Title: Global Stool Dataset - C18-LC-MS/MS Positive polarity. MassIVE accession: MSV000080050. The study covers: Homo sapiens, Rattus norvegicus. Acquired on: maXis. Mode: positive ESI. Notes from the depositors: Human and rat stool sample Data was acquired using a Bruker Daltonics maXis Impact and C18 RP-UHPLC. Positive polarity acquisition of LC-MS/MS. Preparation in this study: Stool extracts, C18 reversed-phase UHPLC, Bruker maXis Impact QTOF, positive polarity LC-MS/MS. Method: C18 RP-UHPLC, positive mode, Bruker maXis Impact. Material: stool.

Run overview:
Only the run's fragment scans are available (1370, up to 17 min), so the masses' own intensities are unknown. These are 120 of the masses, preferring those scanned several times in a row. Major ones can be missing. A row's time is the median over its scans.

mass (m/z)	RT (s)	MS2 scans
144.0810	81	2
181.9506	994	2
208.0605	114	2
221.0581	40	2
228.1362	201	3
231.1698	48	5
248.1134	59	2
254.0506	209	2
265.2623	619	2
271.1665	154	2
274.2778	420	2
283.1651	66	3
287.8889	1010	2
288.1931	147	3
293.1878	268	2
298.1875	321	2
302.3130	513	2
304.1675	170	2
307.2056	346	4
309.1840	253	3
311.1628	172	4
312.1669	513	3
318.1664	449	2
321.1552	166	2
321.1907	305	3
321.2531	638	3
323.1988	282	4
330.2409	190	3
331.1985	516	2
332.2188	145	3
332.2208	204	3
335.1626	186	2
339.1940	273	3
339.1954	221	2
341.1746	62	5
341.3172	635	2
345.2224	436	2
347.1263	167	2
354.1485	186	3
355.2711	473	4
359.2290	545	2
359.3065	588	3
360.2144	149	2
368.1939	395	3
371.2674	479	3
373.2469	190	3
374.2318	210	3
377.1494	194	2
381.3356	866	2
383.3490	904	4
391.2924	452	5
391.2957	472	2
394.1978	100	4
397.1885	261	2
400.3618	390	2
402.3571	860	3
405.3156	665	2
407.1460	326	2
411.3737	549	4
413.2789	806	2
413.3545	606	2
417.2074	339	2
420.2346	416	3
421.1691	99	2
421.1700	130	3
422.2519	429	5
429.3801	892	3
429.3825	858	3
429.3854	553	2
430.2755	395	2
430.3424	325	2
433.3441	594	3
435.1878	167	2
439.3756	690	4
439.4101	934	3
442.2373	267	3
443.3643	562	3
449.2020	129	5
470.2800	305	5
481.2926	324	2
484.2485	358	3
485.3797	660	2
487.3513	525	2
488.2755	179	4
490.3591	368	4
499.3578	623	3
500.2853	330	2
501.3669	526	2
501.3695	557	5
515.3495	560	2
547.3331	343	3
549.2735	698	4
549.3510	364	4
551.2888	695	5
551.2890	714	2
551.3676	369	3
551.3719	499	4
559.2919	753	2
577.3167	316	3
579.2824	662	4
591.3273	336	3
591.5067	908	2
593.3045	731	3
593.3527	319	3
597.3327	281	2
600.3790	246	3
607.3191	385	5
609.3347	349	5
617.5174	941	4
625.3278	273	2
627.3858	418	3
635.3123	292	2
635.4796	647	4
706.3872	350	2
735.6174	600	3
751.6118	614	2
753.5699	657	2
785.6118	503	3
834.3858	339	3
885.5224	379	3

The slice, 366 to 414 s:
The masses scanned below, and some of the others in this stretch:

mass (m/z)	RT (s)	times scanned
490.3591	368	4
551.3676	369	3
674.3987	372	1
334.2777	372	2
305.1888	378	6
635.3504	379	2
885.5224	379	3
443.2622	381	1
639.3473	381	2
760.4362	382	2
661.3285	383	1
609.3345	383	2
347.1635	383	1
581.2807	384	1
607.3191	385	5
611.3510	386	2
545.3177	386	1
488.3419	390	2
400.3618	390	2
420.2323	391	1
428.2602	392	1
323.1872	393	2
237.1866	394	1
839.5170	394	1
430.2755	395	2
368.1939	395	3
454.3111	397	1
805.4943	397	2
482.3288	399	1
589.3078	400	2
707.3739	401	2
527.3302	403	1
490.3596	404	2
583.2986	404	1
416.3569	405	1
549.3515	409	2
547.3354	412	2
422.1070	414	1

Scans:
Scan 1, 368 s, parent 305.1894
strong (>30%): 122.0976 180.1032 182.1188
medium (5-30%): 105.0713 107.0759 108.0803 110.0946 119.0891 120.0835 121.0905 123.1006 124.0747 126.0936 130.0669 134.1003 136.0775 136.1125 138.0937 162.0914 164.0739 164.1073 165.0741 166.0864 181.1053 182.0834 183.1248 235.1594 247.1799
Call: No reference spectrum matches. No formula scored well.

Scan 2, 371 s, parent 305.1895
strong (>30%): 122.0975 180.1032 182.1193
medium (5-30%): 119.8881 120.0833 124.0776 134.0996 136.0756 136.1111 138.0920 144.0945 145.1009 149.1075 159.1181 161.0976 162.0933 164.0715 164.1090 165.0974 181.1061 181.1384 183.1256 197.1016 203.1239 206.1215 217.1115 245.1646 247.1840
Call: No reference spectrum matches. No formula scored well. Small ions: 145.1009 C11H13+, 122.0975 C8H12N+.

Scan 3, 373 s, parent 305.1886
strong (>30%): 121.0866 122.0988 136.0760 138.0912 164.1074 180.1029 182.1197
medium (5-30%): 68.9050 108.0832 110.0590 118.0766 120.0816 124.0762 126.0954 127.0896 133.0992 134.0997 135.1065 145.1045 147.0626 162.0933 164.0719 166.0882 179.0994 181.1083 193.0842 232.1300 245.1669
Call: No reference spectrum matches. No formula scored well. Losses from the precursor: C2H4O2 to 245.1669. Small ions: 164.1074 C10H14NO+, 124.0762 C7H10NO+, 120.0816 C8H10N+. Possible markers: 120.0816 (phenylalanine immonium).

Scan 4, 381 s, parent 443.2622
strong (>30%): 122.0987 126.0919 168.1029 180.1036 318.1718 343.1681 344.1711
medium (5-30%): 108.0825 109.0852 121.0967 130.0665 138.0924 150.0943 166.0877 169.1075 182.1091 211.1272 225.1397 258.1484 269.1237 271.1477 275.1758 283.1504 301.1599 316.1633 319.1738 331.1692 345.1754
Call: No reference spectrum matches. No formula scored well. Small ions: 168.1029 C9H14NO2+, 126.0919 C7H12NO+.

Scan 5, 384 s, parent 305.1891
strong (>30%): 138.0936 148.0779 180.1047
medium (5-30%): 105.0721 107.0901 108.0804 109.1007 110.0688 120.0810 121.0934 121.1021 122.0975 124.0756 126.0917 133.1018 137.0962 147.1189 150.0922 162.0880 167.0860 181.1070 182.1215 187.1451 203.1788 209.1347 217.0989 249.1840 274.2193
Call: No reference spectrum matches. No formula scored well. Small ions: 150.0922 C9H12NO+, 133.1018 C10H13+, 122.0975 C8H12N+, 121.1021 C9H13+, 109.1007 C8H13+.

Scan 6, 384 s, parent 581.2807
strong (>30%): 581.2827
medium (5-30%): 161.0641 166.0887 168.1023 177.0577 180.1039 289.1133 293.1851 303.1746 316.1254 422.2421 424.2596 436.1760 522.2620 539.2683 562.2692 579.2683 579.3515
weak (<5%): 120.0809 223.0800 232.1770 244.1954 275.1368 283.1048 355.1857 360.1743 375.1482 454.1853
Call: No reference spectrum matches. No formula scored well. Losses from the precursor: C2H2O to 539.2683. Small ions: 120.0809 C8H10N+. Possible markers: 120.0809 (phenylalanine immonium).

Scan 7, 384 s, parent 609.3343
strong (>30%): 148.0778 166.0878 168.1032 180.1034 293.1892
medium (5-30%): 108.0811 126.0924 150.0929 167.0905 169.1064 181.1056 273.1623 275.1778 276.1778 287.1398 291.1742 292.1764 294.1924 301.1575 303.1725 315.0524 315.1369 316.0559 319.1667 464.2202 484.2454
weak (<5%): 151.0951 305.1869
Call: C33H45N4O7+; most likely C33H44N4O7 as [M+H]+. No structure assigned.

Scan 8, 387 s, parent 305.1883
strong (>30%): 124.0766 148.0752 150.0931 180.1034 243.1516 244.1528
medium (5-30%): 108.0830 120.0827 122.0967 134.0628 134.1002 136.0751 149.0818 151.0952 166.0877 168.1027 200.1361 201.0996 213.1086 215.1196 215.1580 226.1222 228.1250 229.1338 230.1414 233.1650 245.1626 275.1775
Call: Ion formula C17H25N2O3+; adduct and structure open. A better scan would help confirm this.

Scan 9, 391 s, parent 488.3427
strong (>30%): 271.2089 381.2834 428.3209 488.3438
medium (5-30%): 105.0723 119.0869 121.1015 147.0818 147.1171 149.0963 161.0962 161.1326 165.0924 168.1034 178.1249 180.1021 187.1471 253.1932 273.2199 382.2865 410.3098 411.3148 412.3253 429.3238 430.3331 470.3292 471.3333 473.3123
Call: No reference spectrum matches. No formula scored well. Losses from the precursor: H2O to 470.3292, C2H4O2 to 428.3209. Small ions: 161.1326 C12H17+, 147.1171 C11H15+, 121.1015 C9H13+.

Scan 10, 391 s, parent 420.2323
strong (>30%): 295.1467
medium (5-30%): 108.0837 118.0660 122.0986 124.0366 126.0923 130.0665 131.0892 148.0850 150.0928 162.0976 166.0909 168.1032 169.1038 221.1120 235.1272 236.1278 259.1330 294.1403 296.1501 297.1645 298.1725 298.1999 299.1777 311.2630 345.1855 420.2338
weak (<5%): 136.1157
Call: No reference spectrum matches. No formula scored well. Small ions: 126.0923 C7H12NO+, 118.0660 C8H8N+.

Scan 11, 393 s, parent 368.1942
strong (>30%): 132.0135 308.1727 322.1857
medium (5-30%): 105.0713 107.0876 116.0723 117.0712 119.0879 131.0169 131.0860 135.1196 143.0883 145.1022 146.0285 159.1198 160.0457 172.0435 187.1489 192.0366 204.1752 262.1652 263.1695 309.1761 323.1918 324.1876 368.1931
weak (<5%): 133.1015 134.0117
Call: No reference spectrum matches. No formula scored well. Losses from the precursor: C2H4O2 to 308.1727. Small ions: 131.0860 C10H11+.

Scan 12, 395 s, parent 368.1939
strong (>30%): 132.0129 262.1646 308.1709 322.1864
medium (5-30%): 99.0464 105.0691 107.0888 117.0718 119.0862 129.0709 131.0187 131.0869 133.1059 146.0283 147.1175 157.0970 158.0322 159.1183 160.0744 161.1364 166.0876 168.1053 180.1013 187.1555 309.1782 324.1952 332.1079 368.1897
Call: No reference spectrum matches. No formula scored well. Losses from the precursor: CH2O2 to 322.1864, C2H4O2 to 308.1709. Small ions: 147.1175 C11H15+, 119.0862 C9H11+.

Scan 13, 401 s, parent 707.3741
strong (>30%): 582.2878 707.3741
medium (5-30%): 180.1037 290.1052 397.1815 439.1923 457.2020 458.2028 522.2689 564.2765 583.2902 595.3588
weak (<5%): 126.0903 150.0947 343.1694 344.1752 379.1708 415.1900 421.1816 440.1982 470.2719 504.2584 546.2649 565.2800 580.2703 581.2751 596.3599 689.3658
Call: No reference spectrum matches. Ranked ion formulas (unconfirmed): C36H55N2O12+, score 0.47. Losses from the precursor: H2O to 689.3658.

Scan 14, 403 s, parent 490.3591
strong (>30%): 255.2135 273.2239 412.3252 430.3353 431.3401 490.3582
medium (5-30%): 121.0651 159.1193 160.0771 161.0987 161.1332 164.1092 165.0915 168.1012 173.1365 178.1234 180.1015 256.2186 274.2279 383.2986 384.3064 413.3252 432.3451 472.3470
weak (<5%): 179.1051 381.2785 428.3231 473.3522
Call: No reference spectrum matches. Ranked ion formulas (unconfirmed): C26H52NO5S+, score 0.17. Losses from the precursor: H2O to 472.3470, C2H4O2 to 430.3353. Small ions: 161.1332 C12H17+.

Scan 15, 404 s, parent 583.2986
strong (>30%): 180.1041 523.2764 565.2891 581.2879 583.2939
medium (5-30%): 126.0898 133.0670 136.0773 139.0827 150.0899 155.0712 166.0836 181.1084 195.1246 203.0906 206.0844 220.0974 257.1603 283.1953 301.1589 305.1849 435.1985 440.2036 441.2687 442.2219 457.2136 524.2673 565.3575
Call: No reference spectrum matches. No formula scored well. Losses from the precursor: H2O to 565.2891, C2H4O2 to 523.2764.

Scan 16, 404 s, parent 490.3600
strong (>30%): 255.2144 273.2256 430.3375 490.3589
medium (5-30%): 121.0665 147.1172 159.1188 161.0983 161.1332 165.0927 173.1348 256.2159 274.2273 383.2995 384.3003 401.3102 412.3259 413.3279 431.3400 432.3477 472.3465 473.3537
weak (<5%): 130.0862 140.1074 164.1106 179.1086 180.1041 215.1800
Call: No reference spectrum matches. No formula scored well. Losses from the precursor: H2O to 472.3465, C2H4O2 to 430.3375. Small ions: 161.1332 C12H17+, 147.1172 C11H15+.

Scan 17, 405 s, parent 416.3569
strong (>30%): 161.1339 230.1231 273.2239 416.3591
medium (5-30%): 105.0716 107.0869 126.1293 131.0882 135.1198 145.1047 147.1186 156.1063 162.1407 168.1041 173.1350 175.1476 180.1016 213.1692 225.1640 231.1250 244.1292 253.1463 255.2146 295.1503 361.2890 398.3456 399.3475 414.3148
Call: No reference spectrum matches. No formula scored well. Losses from the precursor: H2O to 398.3456.

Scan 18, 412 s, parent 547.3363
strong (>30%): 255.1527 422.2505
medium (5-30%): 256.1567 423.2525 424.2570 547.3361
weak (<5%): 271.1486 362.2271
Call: Ion formula probably C24H51O13+. A better scan would help confirm this. Some main peaks are unassigned, so the spectrum may be mixed.

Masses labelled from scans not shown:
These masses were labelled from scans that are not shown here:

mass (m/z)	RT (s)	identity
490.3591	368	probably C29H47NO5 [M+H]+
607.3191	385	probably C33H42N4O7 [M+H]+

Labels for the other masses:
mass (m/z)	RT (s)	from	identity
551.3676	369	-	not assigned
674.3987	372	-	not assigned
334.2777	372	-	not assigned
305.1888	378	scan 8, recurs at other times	probably C17H25N2O3+ (perhaps background, or a peak's tail)
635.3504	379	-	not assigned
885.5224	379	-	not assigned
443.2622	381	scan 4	not assigned
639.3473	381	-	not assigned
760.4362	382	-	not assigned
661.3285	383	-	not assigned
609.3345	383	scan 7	probably C33H44N4O7 [M+H]+
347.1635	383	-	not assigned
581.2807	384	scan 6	not assigned
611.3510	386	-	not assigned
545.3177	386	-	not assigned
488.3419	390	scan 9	not assigned
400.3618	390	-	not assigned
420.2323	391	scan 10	not assigned
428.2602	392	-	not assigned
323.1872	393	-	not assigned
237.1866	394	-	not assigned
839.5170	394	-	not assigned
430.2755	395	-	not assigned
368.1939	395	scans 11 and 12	not assigned
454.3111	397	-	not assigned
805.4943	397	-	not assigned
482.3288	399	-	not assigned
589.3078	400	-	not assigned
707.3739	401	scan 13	not assigned
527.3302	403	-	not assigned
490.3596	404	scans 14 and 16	not assigned
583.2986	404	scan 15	not assigned
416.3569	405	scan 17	not assigned
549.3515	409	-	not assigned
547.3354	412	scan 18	tentatively C24H51O13+ (the spectrum may be mixed)
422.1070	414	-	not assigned